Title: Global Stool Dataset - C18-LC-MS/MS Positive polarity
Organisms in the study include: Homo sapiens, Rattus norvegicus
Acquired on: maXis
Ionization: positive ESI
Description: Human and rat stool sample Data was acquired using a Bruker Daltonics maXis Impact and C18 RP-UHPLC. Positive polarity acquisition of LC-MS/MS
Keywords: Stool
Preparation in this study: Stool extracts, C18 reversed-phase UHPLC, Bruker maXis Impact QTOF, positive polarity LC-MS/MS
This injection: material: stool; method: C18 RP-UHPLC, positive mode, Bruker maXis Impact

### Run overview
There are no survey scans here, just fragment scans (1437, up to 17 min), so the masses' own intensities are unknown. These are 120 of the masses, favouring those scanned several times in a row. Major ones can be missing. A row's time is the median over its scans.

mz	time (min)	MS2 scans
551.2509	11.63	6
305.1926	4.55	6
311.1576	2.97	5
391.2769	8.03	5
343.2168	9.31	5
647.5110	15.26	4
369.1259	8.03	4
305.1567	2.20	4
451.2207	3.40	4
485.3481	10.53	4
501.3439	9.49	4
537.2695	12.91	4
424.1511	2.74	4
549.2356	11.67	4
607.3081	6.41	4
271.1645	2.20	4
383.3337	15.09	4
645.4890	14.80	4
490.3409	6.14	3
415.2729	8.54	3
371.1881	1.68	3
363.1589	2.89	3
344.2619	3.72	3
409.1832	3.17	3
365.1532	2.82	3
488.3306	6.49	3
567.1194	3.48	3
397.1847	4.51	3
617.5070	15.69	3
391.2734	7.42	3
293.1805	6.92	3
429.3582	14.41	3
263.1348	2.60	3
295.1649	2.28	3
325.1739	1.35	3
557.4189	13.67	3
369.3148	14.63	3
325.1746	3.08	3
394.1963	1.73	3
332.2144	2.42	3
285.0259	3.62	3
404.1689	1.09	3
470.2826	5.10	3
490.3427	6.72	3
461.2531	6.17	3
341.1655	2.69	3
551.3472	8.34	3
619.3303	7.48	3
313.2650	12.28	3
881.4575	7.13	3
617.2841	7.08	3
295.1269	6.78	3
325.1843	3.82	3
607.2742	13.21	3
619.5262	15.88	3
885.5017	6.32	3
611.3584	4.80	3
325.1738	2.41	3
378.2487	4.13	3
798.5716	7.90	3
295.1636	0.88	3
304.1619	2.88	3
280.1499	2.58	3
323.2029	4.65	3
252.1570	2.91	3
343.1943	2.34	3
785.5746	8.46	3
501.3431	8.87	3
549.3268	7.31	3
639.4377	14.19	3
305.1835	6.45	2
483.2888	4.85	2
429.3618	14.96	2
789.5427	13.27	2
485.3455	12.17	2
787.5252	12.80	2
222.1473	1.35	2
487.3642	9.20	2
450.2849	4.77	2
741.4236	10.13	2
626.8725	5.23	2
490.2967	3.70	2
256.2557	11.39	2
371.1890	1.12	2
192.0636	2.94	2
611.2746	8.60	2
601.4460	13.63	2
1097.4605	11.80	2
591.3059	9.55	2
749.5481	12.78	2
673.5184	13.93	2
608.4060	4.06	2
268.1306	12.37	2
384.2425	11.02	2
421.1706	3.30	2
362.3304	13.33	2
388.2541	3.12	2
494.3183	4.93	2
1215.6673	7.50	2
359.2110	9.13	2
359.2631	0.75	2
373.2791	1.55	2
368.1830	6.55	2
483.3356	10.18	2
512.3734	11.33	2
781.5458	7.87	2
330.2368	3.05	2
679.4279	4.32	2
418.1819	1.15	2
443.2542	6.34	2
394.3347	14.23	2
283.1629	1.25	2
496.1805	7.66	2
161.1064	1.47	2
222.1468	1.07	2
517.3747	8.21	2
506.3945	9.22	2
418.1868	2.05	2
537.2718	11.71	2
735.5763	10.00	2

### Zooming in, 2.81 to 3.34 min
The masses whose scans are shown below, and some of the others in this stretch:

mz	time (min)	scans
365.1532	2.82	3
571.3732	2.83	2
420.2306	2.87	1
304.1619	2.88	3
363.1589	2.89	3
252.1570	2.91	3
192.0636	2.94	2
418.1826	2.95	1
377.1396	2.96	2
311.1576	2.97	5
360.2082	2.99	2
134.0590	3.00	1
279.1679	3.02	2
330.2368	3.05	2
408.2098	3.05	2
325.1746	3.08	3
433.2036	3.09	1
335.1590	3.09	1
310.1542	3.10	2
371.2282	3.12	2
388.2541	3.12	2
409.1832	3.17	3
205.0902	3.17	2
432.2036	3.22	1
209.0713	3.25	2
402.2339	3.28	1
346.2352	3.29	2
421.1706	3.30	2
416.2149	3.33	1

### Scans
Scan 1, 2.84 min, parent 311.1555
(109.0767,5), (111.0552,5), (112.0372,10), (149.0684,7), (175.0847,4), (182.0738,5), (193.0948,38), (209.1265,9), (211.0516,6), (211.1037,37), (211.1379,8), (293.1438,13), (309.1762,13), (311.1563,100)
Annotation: Mass differences fit H2O to 293.1438. Low-mass fragments fit 111.0552 C5H7N2O+, 109.0767 C6H9N2+. Formula: undetermined. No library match.

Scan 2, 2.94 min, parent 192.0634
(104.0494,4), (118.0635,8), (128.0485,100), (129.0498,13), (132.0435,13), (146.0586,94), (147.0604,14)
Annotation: The ion is C10H10NO3+. Class: Indoles and derivatives.
Peak formulas, by exact mass:
  m/z 146.0586 C9H8NO+ (CH2O2 lost)
  m/z 132.0435 C8H6NO+ (C2H4O2 lost)
  m/z 128.0485 C9H6N+ (CH2O2 + H2O lost)
  m/z 118.0635 C8H8N+ (C2H2O3 lost)
  m/z 104.0494 C7H6N+ (C3H4O3 lost)

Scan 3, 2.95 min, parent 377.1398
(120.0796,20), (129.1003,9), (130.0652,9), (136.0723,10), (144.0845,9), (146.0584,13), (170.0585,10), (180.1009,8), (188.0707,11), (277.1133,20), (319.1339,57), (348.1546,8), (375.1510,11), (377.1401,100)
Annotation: Low-mass fragments fit 130.0652 C9H8N+. Often a marker: 130.0652 (indole methylene); isomers are possible. Formula: undetermined. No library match.

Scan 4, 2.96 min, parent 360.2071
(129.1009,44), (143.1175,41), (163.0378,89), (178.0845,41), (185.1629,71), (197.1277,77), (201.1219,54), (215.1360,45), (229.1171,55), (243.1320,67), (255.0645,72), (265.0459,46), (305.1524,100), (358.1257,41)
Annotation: Formula: undetermined. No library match.

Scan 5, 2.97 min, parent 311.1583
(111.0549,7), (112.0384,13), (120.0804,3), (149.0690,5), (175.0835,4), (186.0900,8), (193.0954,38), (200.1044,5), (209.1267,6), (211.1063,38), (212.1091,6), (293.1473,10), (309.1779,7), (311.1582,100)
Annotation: Best ion formula, uncertain: C15H23N2O5+.
Peak formulas, by exact mass:
  m/z 311.1582 precursor
  m/z 293.1473 C15H21N2O4+ (H2O lost)
  m/z 211.1063 C10H15N2O3+
  m/z 209.1267 C11H17N2O2+
  m/z 193.0954 C10H13N2O2+
  m/z 186.0900 C12H12NO+
  m/z 120.0804 C8H10N+
  m/z 112.0384 C5H6NO2+
  m/z 111.0549 C5H7N2O+

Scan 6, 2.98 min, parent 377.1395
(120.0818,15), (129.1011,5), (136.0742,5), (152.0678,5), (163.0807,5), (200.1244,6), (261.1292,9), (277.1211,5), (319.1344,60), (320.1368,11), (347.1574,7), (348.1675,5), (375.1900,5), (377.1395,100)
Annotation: Low-mass fragments fit 120.0818 C8H10N+. Often a marker: 120.0818 (phenylalanine immonium); isomers are possible. Formula: undetermined. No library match.

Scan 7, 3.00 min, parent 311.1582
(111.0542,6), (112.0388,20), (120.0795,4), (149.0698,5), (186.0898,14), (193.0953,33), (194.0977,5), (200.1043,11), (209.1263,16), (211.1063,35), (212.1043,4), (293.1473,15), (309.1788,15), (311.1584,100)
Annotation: Best ion formula, uncertain: C15H23N2O5+.
Peak formulas, by exact mass:
  m/z 311.1584 precursor
  m/z 293.1473 C15H21N2O4+ (H2O lost)
  m/z 211.1063 C10H15N2O3+
  m/z 209.1263 C11H17N2O2+
  m/z 193.0953 C10H13N2O2+
  m/z 186.0898 C12H12NO+
  m/z 149.0698 C8H9N2O+
  m/z 120.0795 C8H10N+
  m/z 112.0388 C5H6NO2+
  m/z 111.0542 C5H7N2O+

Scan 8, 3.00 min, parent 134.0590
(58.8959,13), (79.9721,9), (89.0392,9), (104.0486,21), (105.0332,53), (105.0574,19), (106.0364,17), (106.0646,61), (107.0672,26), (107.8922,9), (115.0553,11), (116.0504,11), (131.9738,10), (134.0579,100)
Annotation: Mass differences fit CO to 106.0646, CH2O to 104.0486. Low-mass fragments fit 116.0504 C8H6N+, 106.0646 C7H8N+, 89.0392 C7H5+. Formula: undetermined. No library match.

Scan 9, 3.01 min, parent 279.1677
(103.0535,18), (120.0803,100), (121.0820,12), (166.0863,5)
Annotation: [M+H]+ of C15H22N2O3; a weak lead is 2-[[(2S)-2-amino-3-phenylpropanoyl]amino]hexanoic acid, CCCCC(NC(=O)C(N)Cc1ccccc1)C(=O)O or something close to it. Class: Carboxylic acids and derivatives.
Peak formulas, by exact mass:
  m/z 166.0863 C9H12NO2+
  m/z 120.0803 C8H10N+
  m/z 103.0535 C8H7+

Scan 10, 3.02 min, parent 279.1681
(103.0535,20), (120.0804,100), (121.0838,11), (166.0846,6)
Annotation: [M+H]+ of C15H22N2O3; a weak lead is 2-[[(2S)-2-amino-3-phenylpropanoyl]amino]hexanoic acid, CCCCC(NC(=O)C(N)Cc1ccccc1)C(=O)O or something close to it. Class: Carboxylic acids and derivatives.
Peak formulas, by exact mass:
  m/z 166.0846 C9H12NO2+
  m/z 120.0804 C8H10N+
  m/z 103.0535 C8H7+

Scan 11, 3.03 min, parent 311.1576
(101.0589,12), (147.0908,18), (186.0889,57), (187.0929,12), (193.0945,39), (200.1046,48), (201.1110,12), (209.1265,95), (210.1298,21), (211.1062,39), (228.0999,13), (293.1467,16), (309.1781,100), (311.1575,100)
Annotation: Best ion formula, uncertain: C18H20N3O2+. What was isolated is the M+1 isotope of that ion.

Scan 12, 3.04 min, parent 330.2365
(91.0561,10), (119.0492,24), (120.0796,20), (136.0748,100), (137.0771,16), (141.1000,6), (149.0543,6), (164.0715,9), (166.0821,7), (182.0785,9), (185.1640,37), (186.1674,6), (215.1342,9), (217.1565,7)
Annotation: Best ion formula, uncertain: C16H32N3O4+. A better scan would help confirm this.
Peak formulas, by exact mass:
  m/z 185.1640 C10H21N2O+
  m/z 166.0821 C4H12N3O4+
  m/z 164.0715 C9H10NO2+
  m/z 149.0543 C4H9N2O4+
  m/z 136.0748 C8H10NO+
  m/z 120.0796 C8H10N+
  m/z 119.0492 C8H7O+
Structure candidates for C16H31N3O4 [M+H]+, most likely first:
  Val-Val-Ile, CCC(C)C(NC(=O)C(NC(=O)C(N)C(C)C)C(C)C)C(=O)O 17%
  something else 83%

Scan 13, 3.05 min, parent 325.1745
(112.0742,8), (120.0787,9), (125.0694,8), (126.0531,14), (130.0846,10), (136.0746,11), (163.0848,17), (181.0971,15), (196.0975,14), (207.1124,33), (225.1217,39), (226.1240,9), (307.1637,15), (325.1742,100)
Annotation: Mass differences fit H2O to 307.1637. Tentative formulas, best first: C16H25N2O5+, score 0.76. The first would be C16H24N2O5 as [M+H]+. Under C16H25N2O5+: assigned product ions: 307.1637 C16H23N2O4+, 225.1217 C11H17N2O3+, 207.1124 C11H15N2O2+, 196.0975 C10H14NO3+, 181.0971 C9H13N2O2+, 163.0848 C9H11N2O+, 136.0746 C8H10NO+, 130.0846 C6H12NO2+, 125.0694 C6H9N2O+, 112.0742 C6H10NO+. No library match.

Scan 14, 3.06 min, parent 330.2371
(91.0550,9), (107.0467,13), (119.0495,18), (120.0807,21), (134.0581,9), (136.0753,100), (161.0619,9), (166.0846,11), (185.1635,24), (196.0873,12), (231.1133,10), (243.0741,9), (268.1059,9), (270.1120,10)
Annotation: Best ion formula, uncertain: C16H32N3O4+. A better scan would help confirm this.
Peak formulas, by exact mass:
  m/z 185.1635 C10H21N2O+
  m/z 166.0846 C9H12NO2+
  m/z 136.0753 C8H10NO+
  m/z 120.0807 C8H10N+
  m/z 119.0495 C8H7O+
  m/z 91.0550 C7H7+
Structure candidates for C16H31N3O4 [M+H]+, most likely first:
  Val-Val-Ile, CCC(C)C(NC(=O)C(NC(=O)C(N)C(C)C)C(C)C)C(=O)O 24%
  COC(=O)C(NC(=O)C(NC(=O)C(N)C(C)C)C(C)C)C(C)C 3%
  something else 73%

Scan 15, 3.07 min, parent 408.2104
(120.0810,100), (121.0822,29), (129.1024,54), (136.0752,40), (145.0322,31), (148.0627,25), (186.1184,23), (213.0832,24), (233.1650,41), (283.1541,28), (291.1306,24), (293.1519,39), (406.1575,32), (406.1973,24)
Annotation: Low-mass fragments fit 120.0810 C8H10N+. Often a marker: 120.0810 (phenylalanine immonium); isomers are possible. Formula: undetermined. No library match.

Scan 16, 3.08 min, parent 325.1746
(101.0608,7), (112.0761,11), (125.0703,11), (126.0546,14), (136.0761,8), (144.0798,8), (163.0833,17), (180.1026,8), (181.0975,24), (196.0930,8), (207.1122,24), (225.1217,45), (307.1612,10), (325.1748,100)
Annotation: Tentative formulas, best first: C16H25N2O5+, score 0.81. The first would be C16H24N2O5 as [M+H]+. Under C16H25N2O5+: peaks explained: 225.1217 C11H17N2O3+, 207.1122 C11H15N2O2+, 181.0975 C9H13N2O2+, 180.1026 C10H14NO2+, 144.0798 C10H10N+, 136.0761 C8H10NO+, 126.0546 C6H8NO2+, 125.0703 C6H9N2O+, 112.0761 C6H10NO+, 101.0608 C5H9O2+. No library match.

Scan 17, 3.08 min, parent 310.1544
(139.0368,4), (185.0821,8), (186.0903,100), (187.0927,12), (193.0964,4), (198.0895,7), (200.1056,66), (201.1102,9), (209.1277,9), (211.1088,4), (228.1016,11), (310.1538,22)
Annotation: Ion C18H20N3O2+, likely [M+H]+ of C18H19N3O2; structure open. Class: Indoles and derivatives.
Peak formulas, by exact mass:
  m/z 310.1538 precursor
  m/z 228.1016 C14H14NO2+ (C4H6N2 lost)
  m/z 200.1056 C13H14NO+
  m/z 198.0895 C13H12NO+
  m/z 193.0964 C10H13N2O2+
  m/z 186.0903 C12H12NO+
Structure candidates for C18H19N3O2 [M+H]+, most likely first:
  Cc1nccn1CC1CCc2c(c3cccc(O)c3n2C)C1=O 27%
  Cc1nccn1CC1CCc2c(c3ccc(O)cc3n2C)C1=O 13%
  Cc1nccn1CC1CCc2c(c3cc(O)ccc3n2C)C1=O 10%
  something else 50%

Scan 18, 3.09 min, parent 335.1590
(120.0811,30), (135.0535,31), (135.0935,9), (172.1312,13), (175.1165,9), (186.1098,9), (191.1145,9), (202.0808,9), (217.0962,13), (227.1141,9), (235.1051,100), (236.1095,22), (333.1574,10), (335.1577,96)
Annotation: Low-mass fragments fit 120.0811 C8H10N+. Often a marker: 120.0811 (phenylalanine immonium); isomers are possible. Formula: undetermined. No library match.

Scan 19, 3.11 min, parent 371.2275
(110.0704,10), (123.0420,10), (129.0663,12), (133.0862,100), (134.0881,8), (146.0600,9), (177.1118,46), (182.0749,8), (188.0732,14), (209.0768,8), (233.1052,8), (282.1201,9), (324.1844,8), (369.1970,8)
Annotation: [M+H]+ of C16H34O9; best candidate, uncertain: Octaethylene glycol, OCCOCCOCCOCCOCCOCCOCCOCCO. Another ion of the same compound would help confirm this.
Peak formulas, by exact mass:
  m/z 177.1118 C8H17O4+
  m/z 133.0862 C6H13O3+

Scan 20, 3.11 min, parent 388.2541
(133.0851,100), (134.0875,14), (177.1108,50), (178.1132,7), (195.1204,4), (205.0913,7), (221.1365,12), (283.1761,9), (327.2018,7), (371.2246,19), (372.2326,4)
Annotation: Appears at about the same time as scan 19, and the two masses fit one molecule, C16H34O9, as [M+H]+ there and [M+NH4]+ here. [M+NH4]+ of C16H34O9, probably Octaethylene glycol, OCCOCCOCCOCCOCCOCCOCCOCCO.
Peak formulas, by exact mass:
  m/z 371.2246 C16H35O9+ (NH3 lost)
  m/z 327.2018 C14H31O8+ (C2H7NO lost)
  m/z 283.1761 C12H27O7+
  m/z 177.1108 C8H17O4+
  m/z 133.0851 C6H13O3+
Structure candidates for C16H34O9 [M+NH4]+, most likely first:
  Octaethylene glycol, OCCOCCOCCOCCOCCOCCOCCOCCO 87%
  something else 13%

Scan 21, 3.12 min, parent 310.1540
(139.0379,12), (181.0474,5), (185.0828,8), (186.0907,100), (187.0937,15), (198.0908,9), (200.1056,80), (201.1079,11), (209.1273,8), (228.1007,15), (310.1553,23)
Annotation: Level 3: related to the [M+H]+ ion of ondansetron, Cc1nccn1CC1CCc2c(c3ccccc3n2C)C1=O, with +O (+15.9949 Da). So [M+H]+ of C18H19N3O2. Treat the relationship as a lead only.
Peak formulas, by exact mass:
  m/z 310.1553 precursor
  m/z 228.1007 C14H14NO2+ (C4H6N2 lost)
  m/z 200.1056 C13H14NO+
  m/z 198.0908 C13H12NO+
  m/z 186.0907 C12H12NO+

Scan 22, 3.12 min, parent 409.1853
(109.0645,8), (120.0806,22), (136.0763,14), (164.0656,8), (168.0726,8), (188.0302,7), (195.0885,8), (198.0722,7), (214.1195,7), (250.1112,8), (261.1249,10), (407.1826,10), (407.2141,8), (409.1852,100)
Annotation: Comes out with scan 20, and the two masses fit one molecule, C16H34O9, as [M+NH4]+ there and [M+K]+ here. Going by this scan only: Low-mass fragments fit 136.0763 C8H10NO+, 120.0806 C8H10N+. Often a marker: 136.0763 (tyrosine immonium), 120.0806 (phenylalanine immonium); isomers are possible. Formula: undetermined. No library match.

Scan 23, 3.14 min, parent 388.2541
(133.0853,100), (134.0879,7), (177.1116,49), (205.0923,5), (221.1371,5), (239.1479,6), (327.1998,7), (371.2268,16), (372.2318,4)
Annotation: Comes out with scan 19, and the two masses fit one molecule, C16H34O9, as [M+H]+ there and [M+NH4]+ here. [M+NH4]+ of C16H34O9, probably Octaethylene glycol, OCCOCCOCCOCCOCCOCCOCCOCCO. Class: Organooxygen compounds.
Peak formulas, by exact mass:
  m/z 371.2268 C16H35O9+ (NH3 lost)
  m/z 327.1998 C14H31O8+ (C2H7NO lost)
  m/z 239.1479 C10H23O6+
  m/z 177.1116 C8H17O4+
  m/z 133.0853 C6H13O3+
Structure candidates for C16H34O9 [M+NH4]+, most likely first:
  Octaethylene glycol, OCCOCCOCCOCCOCCOCCOCCOCCO 89%
  something else 11%

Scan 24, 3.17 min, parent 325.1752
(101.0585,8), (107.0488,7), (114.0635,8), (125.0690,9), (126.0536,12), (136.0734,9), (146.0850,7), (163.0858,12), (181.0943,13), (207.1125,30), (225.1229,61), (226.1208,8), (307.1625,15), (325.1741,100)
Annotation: Mass differences fit H2O to 307.1625. Formula: undetermined. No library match.

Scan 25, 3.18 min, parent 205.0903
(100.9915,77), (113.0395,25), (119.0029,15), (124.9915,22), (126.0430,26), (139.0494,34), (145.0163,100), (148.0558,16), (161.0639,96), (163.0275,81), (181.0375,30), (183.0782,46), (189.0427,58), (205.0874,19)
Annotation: Formula: undetermined. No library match.

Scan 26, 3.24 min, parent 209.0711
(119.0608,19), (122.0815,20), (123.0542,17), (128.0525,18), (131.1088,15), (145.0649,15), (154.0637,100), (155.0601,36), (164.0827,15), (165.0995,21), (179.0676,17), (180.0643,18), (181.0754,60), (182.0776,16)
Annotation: Best ion formula, uncertain: C13H9N2O+. Much of the strong signal is not assigned to this ion.

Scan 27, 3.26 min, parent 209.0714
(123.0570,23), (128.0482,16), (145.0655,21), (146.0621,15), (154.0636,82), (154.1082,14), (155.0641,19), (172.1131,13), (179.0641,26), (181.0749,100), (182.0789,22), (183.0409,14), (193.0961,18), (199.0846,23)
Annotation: Ion C13H9N2O+, likely [M+H]+ of C13H8N2O; structure open.

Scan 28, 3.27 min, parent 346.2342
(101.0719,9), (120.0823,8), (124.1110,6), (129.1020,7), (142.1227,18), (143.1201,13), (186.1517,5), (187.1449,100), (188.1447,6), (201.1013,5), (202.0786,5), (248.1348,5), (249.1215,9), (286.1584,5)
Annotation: Ion C16H32N3O5+, likely [M+H]+ of C16H31N3O5; structure open. Class: Polypeptides. A better scan would help confirm this.
Peak formulas, by exact mass:
  m/z 187.1449 C9H19N2O2+
  m/z 142.1227 C8H16NO+
  m/z 129.1020 C6H13N2O+
  m/z 124.1110 C8H14N+
  m/z 101.0719 C4H9N2O+
Structure candidates for C16H31N3O5 [M+H]+, most likely first:
  Thr-Ile-Leu, CCC(C)C(NC(=O)C(N)C(C)O)C(=O)NC(CC(C)C)C(=O)O 9%
  Thr-Ile-Ile, CCC(C)C(NC(=O)C(NC(=O)C(N)C(C)O)C(C)CC)C(=O)O 7%
  Thr-Leu-Ile, CCC(C)C(NC(=O)C(CC(C)C)NC(=O)C(N)C(C)O)C(=O)O 5%
  Thr-Leu-Leu, CC(C)CC(NC(=O)C(CC(C)C)NC(=O)C(N)C(C)O)C(=O)O 4%
  something else 75%

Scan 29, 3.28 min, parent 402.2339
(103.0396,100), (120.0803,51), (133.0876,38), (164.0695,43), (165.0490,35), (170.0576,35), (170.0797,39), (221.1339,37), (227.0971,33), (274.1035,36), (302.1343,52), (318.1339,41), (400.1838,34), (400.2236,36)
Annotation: Low-mass fragments fit 120.0803 C8H10N+. Often a marker: 120.0803 (phenylalanine immonium); isomers are possible. Formula: undetermined. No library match.

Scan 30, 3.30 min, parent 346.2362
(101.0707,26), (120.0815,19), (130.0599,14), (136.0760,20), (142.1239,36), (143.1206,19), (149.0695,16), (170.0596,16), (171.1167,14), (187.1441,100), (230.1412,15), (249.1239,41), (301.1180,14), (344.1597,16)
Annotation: Low-mass fragments fit 171.1167 C13H15+, 120.0815 C8H10N+, 101.0707 C4H9N2O+. Often a marker: 120.0815 (phenylalanine immonium); isomers are possible. Formula: undetermined. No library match.

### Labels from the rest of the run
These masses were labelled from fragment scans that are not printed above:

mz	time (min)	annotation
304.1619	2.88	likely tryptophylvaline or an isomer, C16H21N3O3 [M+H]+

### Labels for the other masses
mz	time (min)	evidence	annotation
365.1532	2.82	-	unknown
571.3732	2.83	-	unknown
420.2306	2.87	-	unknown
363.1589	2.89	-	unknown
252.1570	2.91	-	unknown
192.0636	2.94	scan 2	C10H10NO3+
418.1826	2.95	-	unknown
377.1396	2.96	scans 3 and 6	unknown
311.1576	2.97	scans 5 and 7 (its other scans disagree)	tentatively C15H23N2O5+
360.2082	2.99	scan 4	unknown
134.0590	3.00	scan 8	unknown
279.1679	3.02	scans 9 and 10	tentatively 2-[[(2S)-2-amino-3-phenylpropanoyl]amino]hexanoic acid or an isomer, C15H22N2O3 [M+H]+
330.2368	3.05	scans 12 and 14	tentatively C16H32N3O4+
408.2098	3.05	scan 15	unknown
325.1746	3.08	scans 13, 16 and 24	unknown
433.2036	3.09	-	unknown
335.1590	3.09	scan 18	unknown
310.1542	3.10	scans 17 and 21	probably C18H19N3O2 [M+H]+
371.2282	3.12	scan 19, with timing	probably [M+H]+ of the molecule that gives 388.2541 (likely Octaethylene glycol), usually a lab contaminant
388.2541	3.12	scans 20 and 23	likely Octaethylene glycol, C16H34O9 [M+NH4]+, usually a lab contaminant
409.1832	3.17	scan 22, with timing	probably [M+K]+ of the molecule that gives 388.2541 (likely Octaethylene glycol), usually a lab contaminant
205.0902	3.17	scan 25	unknown
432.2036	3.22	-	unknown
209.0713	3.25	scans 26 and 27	probably C13H8N2O [M+H]+
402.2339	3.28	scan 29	unknown
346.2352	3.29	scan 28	probably C16H31N3O5 [M+H]+
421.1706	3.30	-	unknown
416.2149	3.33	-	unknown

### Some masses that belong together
- At 3.12 min, 3 masses probably come from one molecule, likely Octaethylene glycol (C16H34O9), usually a lab contaminant: 388.2541 [M+NH4]+, 371.2282 [M+H]+ and 409.1832 [M+K]+.